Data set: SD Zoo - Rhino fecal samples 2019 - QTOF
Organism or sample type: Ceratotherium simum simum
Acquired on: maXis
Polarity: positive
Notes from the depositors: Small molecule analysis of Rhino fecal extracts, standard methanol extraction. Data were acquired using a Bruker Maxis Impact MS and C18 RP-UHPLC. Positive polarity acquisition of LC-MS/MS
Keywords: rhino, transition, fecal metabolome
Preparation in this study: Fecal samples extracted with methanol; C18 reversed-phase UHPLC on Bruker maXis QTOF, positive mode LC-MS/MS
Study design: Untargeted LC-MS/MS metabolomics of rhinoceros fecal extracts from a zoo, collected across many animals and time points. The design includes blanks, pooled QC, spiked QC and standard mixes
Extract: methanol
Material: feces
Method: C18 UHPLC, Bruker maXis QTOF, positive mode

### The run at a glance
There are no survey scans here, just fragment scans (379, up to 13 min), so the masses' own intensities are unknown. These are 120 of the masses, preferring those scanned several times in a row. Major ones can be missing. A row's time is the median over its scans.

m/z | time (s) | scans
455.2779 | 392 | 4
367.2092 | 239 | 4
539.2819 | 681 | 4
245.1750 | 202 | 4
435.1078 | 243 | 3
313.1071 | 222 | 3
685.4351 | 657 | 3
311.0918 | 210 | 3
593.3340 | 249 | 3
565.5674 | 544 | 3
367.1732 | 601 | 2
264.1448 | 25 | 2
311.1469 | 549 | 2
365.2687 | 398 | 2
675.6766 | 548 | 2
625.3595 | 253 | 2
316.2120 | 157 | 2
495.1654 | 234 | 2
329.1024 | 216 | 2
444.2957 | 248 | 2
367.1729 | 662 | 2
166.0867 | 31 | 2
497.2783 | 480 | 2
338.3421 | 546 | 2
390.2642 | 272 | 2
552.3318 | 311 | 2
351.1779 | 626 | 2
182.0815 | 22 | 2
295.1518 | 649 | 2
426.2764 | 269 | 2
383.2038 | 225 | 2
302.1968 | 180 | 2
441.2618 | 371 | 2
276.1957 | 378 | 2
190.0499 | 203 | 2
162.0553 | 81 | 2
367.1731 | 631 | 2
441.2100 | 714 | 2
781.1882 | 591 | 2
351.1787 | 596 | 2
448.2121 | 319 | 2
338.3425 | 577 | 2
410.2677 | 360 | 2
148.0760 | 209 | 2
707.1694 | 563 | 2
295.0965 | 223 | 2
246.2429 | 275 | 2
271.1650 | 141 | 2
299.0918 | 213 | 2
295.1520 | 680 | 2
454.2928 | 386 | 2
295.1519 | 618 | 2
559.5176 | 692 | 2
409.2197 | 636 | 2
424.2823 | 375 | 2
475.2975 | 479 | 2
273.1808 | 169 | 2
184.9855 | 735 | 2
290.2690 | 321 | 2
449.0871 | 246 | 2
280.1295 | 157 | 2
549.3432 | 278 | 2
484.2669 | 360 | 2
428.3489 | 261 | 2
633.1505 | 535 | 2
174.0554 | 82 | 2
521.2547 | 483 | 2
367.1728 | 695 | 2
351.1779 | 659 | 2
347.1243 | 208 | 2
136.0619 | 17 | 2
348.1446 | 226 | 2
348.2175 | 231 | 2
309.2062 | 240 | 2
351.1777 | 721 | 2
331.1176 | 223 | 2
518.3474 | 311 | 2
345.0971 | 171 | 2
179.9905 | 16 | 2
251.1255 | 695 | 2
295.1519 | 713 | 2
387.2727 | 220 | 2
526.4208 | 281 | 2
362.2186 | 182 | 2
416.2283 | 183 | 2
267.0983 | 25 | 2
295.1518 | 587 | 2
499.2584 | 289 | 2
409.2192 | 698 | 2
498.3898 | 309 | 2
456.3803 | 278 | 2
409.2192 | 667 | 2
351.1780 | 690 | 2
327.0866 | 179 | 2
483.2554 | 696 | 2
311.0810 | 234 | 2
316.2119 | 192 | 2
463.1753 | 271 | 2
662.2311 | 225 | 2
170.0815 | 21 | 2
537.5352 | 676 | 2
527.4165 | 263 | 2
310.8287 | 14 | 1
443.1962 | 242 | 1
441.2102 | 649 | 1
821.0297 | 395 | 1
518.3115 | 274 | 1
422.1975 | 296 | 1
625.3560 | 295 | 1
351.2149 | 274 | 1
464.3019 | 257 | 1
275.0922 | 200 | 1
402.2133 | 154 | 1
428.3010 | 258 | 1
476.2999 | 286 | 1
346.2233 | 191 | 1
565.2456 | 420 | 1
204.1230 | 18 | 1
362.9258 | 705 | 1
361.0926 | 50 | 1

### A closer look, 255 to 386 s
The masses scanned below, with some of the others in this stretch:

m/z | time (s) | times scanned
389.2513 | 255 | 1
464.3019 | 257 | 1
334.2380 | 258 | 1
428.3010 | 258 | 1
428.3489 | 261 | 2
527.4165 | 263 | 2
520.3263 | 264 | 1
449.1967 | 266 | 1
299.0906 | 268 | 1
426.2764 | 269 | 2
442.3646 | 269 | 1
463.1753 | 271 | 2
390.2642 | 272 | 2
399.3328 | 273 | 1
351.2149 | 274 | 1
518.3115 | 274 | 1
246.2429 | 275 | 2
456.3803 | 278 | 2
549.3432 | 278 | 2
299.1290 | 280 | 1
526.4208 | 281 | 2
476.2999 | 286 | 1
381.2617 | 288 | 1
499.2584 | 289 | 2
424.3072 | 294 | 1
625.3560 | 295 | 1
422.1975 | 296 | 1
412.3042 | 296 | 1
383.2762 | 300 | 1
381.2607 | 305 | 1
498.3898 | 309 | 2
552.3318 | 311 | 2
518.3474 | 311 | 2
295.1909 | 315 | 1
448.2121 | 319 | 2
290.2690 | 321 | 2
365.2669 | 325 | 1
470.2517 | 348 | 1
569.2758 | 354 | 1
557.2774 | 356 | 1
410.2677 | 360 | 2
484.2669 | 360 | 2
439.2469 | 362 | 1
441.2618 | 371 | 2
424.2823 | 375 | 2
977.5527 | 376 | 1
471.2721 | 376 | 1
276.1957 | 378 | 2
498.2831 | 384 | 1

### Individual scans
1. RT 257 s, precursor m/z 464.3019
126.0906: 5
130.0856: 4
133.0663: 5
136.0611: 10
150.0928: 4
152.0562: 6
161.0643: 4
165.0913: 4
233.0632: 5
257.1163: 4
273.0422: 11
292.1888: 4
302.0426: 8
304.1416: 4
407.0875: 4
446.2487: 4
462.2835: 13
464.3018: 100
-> Best ion formula, uncertain: C26H42NO6+.

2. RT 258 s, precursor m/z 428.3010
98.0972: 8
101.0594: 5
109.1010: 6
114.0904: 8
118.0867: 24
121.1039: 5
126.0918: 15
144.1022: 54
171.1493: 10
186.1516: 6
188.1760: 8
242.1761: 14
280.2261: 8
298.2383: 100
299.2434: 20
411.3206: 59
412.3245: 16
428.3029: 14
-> Best ion formula, uncertain: C23H42NO6+.
Annotated peaks: 428.3029: precursor | 298.2383: C17H32NO3+ | 280.2261: C17H30NO2+ | 242.1761: C13H24NO3+ | 144.1022: C7H14NO2+ | 126.0918: C7H12NO+ | 118.0867: C5H12NO2+ | 109.1010: C8H13+ | 101.0594: C5H9O2+ | 98.0972: C6H12N+

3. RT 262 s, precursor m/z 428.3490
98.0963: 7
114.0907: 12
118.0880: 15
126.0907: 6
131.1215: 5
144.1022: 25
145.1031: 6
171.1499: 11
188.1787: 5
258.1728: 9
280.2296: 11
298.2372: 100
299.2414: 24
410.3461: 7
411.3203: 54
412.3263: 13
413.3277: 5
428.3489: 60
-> Best ion formula, uncertain: C23H46N3O4+.
Annotated peaks: 428.3489: precursor | 411.3203: C23H43N2O4+ (NH3 lost) | 298.2372: C17H32NO3+ | 171.1499: C9H19N2O+ | 144.1022: C7H14NO2+ | 126.0907: C7H12NO+ | 114.0907: C6H12NO+ | 98.0963: C6H12N+
Candidates for C23H45N3O4 [M+H]+, with the chance of each: CC(=O)NCCCCNCCCNC(=O)CCCCCCCCCCCCC(=O)O (in silico) 18% | none of these 82%

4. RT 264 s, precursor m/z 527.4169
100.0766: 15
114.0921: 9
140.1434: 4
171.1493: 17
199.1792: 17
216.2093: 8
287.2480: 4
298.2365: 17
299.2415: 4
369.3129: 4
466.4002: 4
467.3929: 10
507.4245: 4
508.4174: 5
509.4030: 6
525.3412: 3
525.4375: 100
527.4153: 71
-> Best ion formula, uncertain: C28H55N4O5+.

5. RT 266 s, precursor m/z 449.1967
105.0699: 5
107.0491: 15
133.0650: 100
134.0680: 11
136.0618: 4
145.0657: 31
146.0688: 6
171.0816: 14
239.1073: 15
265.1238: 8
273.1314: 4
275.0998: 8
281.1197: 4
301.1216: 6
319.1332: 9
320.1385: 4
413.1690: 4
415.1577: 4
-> Ion C27H29O6+, likely [M+H]+ of C27H28O6; structure open.
Annotated peaks: 319.1332: C21H19O3+ | 301.1216: C21H17O2+ | 265.1238: C18H17O2+ | 239.1073: C16H15O2+ | 171.0816: C12H11O+ | 145.0657: C10H9O+ | 133.0650: C9H9O+ | 107.0491: C7H7O+ | 105.0699: C8H9+

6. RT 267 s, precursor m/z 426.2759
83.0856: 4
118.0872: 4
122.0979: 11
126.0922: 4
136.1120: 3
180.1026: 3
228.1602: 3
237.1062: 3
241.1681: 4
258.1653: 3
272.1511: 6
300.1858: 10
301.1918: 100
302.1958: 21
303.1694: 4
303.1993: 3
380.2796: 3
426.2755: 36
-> Best ion formula, uncertain: C25H36N3O3+.
Annotated peaks: 426.2755: precursor | 303.1694: C17H23N2O3+ | 301.1918: C18H25N2O2+ | 126.0922: C7H12NO+ | 118.0872: C5H12NO2+ | 83.0856: C6H11+

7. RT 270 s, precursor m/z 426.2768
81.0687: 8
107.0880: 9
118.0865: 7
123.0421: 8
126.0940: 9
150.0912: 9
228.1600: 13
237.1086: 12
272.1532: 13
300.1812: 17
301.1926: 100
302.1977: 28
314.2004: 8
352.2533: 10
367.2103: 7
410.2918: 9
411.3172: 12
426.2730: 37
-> By mass alone: 118.0865 C5H12NO2+. No confident formula. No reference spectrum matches.

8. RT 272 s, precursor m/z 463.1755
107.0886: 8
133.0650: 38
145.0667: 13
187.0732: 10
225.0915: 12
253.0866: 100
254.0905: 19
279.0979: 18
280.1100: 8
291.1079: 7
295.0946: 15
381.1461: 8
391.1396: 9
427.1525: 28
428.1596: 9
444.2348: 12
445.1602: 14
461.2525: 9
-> Mass differences fit 2 H2O to 427.1525. No confident formula. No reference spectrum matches.

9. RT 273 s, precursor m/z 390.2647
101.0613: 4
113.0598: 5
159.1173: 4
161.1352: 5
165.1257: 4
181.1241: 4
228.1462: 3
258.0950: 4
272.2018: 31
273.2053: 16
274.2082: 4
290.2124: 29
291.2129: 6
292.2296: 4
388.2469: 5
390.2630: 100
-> Ion C23H36NO4+, likely [M+H]+ of C23H35NO4; structure open.
Annotated peaks: 390.2630: precursor | 290.2124: C18H28NO2+ | 272.2018: C18H26NO+ | 159.1173: C12H15+ | 113.0598: C6H9O2+

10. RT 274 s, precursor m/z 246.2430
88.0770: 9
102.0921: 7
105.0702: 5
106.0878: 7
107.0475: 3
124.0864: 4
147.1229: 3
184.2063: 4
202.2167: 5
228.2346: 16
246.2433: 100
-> Ion formula C14H32NO2+; adduct and structure open. This scan alone may not settle the call.

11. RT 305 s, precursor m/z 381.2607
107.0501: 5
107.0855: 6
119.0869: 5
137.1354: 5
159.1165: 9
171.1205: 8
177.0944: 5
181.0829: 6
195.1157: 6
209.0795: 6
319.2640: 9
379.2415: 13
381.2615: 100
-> Best ion formula, uncertain: C20H38NaO5+. This scan alone may not settle the call.

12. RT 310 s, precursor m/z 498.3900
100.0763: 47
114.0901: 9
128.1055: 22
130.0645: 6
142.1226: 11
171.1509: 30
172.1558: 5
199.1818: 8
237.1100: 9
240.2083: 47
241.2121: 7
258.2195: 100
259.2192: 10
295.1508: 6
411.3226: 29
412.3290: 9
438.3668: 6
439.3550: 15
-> Best ion formula, uncertain: C27H52N3O5+.
Annotated peaks: 439.3550: C25H47N2O4+ (C2H5NO lost) | 411.3226: C23H43N2O4+ (C4H9NO lost) | 240.2083: C13H26N3O+ | 199.1818: C11H23N2O+ | 142.1226: C8H16NO+ | 130.0645: C9H8N+ | 100.0763: C5H10NO+

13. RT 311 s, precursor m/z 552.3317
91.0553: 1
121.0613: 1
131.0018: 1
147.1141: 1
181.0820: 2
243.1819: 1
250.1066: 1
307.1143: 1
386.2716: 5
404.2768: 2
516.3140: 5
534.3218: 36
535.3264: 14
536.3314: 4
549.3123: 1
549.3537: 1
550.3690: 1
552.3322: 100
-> Best ion formula, uncertain: C33H46NO6+. This scan alone may not settle the call.
Annotated peaks: 552.3322: precursor | 534.3218: C33H44NO5+ (H2O lost) | 516.3140: C33H42NO4+ (2 H2O lost) | 386.2716: C24H36NO3+

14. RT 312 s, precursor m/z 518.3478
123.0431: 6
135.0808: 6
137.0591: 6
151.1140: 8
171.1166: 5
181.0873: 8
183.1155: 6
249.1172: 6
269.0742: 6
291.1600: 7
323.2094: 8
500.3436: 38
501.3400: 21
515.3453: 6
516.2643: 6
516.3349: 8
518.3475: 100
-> Best ion formula, uncertain: C30H48NO6+. This scan alone may not settle the call.

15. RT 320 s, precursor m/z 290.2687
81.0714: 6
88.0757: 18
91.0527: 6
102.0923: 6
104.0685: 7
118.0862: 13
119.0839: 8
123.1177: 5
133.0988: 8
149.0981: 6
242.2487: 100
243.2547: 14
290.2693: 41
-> Ion C16H36NO3+, likely [M+H]+ of C16H35NO3; structure open.
Annotated peaks: 290.2693: precursor | 242.2487: C15H32NO+ (CH4O2 lost) | 123.1177: C9H15+ | 118.0862: C5H12NO2+ | 102.0923: C5H12NO+ | 88.0757: C4H10NO+
Candidates for C16H35NO3 [M+H]+, with the chance of each: N,N-bis(2-hydroxyethyl)dodecan-1-amine oxide, CCCCCCCCCCCC[N+]([O-])(CCO)CCO 46% | none of these 54%

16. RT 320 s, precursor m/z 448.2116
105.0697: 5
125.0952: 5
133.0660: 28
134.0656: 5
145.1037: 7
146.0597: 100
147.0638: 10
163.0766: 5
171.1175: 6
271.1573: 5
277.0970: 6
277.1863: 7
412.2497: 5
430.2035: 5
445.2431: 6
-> Best ion formula, uncertain: C27H30NO5+. This scan alone may not settle the call.
Annotated peaks: 430.2035: C27H28NO4+ (H2O lost) | 171.1175: C13H15+ | 163.0766: C10H11O2+ | 146.0597: C9H8NO+ | 133.0660: C9H9O+ | 105.0697: C8H9+

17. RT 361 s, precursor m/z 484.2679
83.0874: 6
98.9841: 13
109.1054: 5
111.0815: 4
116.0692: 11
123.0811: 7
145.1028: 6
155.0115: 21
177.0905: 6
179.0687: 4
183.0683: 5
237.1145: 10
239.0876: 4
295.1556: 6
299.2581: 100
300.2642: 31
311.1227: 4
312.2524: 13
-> A weak lead: LPS 15:0, C21H42NO9P, [M+H]+.
Annotated peaks: 312.2524: C18H34NO3+ | 299.2581: C18H35O3+ | 237.1145: C16H15NO+• | 177.0905: C11H13O2+ | 155.0115: C3H8O5P+ | 123.0811: C8H11O+ | 111.0815: C7H11O+ | 98.9841: H4O4P+

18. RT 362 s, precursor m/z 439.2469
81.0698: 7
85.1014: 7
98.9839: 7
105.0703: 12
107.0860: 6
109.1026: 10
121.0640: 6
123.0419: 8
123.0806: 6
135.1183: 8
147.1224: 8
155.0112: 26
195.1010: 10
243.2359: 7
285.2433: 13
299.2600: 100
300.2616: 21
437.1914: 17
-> Best ion formula, uncertain: C20H40O8P+. This ion alone may not settle the call.
Annotated peaks: 299.2600: C18H35O3+ | 285.2433: C17H33O3+ | 195.1010: C11H15O3+ | 155.0112: C3H8O5P+ | 123.0806: C8H11O+ | 121.0640: C8H9O+ | 107.0860: C8H11+ | 105.0703: C8H9+ | 98.9839: H4O4P+ | 85.1014: C6H13+ | 81.0698: C6H9+

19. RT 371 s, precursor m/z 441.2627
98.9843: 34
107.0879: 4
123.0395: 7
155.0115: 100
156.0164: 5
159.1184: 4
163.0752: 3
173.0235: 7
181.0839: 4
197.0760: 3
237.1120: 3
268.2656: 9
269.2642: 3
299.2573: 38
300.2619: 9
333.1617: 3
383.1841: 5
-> Best ion formula, uncertain: C20H42O8P+. This scan alone may not settle the call.
Annotated peaks: 383.1841: C16H32O8P+ (C4H10 lost) | 299.2573: C18H35O3+ | 155.0115: C3H8O5P+ | 98.9843: H4O4P+
Candidates for C20H41O8P [M+H]+, with the chance of each: CCCCCCCCCCCCCC(=O)OCC(O)COP(=O)(O)OCC(C)O 14% | CCCCCCCCCCCCCCCC(=O)OC(COCO)COP(=O)(O)O 8% | none of these 78%

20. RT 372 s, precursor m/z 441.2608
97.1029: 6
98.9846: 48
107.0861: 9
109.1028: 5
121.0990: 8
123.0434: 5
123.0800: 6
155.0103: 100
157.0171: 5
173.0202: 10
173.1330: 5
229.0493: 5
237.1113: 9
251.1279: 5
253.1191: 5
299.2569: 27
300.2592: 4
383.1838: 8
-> Best ion formula, uncertain: C20H42O8P+.
Annotated peaks: 383.1838: C16H32O8P+ (C4H10 lost) | 299.2569: C18H35O3+ | 253.1191: C10H22O5P+ | 237.1113: C13H17O4+ | 173.1330: C13H17+ | 173.0202: C3H10O6P+ | 155.0103: C3H8O5P+ | 123.0800: C8H11O+ | 123.0434: C7H7O2+ | 107.0861: C8H11+ | 98.9846: H4O4P+

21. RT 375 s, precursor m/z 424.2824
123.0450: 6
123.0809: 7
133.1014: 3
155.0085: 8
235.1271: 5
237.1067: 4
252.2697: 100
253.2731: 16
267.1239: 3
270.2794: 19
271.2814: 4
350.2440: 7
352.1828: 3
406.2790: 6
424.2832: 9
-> Ion C20H43NO6P+, likely [M+H]+ of C20H42NO6P; structure open. Likely class: Glycerophospholipids.
Annotated peaks: 424.2832: precursor | 270.2794: C17H36NO+ | 252.2697: C17H34N+ | 123.0809: C8H11O+ | 123.0450: C7H7O2+

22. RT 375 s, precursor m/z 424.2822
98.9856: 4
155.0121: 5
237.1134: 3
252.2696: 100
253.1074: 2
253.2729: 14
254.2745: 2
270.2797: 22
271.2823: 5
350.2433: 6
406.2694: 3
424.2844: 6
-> Ion C20H43NO6P+, likely [M+H]+ of C20H42NO6P; structure open. Likely class: Glycerophospholipids.
Annotated peaks: 424.2844: precursor | 270.2797: C17H36NO+ | 252.2696: C17H34N+

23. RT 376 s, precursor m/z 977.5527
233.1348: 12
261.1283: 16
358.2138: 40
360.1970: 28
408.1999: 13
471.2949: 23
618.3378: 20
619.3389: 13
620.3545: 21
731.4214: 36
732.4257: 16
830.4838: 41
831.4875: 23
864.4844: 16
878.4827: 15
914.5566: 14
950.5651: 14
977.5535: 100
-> [M+H]+ of C51H76N8O9S; a weak lead is Cyclolinopeptide E, CCC(C)C1NC(=O)C(Cc2ccccc2)NC(=O)C(C(C)CC)NC(=O)C2CCCN2C(=O)C(Cc2ccccc2)NC(=O)C(C(C)C)NC(=O)C(C(C)CC)NC(=O)C(CC[S+](C)[O-])NC1=O or something close to it.
Annotated peaks: 977.5535: precursor | 878.4827: C46H68N7O8S+ (C5H9NO lost) | 233.1348: C7H17N6O3+

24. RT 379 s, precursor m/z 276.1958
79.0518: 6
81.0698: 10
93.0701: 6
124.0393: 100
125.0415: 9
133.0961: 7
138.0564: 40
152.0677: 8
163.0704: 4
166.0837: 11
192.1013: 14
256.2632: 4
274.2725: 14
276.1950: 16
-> By mass alone: 93.0701 C7H9+, 81.0698 C6H9+. No confident formula. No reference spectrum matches.

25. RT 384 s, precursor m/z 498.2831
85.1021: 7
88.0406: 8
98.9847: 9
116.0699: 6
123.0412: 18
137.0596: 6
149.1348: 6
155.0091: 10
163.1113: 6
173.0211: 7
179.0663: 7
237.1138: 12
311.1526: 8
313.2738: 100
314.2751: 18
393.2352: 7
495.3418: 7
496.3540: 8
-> Best ion formula, uncertain: C22H45NO9P+. Likely class: Glycerophospholipids.
Annotated peaks: 313.2738: C19H37O3+ | 237.1138: C13H17O4+ | 173.0211: C3H10O6P+ | 163.1113: C11H15O+ | 137.0596: C8H9O2+ | 116.0699: C5H10NO2+ | 98.9847: H4O4P+ | 85.1021: C6H13+

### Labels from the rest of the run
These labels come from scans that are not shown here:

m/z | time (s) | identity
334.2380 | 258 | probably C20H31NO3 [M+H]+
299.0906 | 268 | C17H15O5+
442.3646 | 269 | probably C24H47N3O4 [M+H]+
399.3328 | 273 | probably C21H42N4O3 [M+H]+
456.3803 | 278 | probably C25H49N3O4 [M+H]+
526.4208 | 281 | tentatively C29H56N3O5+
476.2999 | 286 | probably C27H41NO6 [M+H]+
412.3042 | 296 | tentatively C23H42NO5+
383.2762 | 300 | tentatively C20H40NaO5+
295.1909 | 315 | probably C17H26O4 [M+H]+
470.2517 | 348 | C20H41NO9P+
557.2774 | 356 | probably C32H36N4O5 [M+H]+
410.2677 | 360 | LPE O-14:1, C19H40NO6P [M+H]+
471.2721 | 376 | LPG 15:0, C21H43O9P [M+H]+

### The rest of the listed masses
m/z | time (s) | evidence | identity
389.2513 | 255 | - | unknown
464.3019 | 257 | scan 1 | tentatively C26H42NO6+
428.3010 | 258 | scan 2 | tentatively C23H42NO6+
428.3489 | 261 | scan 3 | tentatively C23H46N3O4+
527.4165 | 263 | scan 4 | tentatively C28H55N4O5+
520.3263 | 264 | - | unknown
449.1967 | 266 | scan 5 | probably C27H28O6 [M+H]+
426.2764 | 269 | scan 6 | tentatively C25H36N3O3+
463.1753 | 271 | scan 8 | unknown
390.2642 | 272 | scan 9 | probably C23H35NO4 [M+H]+
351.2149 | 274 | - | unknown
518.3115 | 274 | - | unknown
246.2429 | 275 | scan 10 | probably C14H32NO2+
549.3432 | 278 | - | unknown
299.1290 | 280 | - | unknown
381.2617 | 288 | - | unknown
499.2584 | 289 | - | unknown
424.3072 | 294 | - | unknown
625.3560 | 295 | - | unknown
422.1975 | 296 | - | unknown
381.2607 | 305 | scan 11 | tentatively C20H38NaO5+
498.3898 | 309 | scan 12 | tentatively C27H52N3O5+
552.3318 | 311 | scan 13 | tentatively C33H46NO6+
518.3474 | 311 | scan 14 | tentatively C30H48NO6+
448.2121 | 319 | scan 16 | tentatively C27H30NO5+
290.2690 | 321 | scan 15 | probably C16H35NO3 [M+H]+
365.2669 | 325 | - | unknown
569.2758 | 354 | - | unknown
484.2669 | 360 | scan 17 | tentatively LPS 15:0, C21H42NO9P [M+H]+
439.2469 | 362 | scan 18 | tentatively C20H40O8P+
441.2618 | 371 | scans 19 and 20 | tentatively C20H42O8P+
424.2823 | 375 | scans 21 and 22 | probably C20H42NO6P [M+H]+
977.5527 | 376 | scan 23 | tentatively Cyclolinopeptide E or an isomer, C51H76N8O9S [M+H]+
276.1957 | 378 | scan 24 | unknown
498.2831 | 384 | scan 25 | tentatively C22H45NO9P+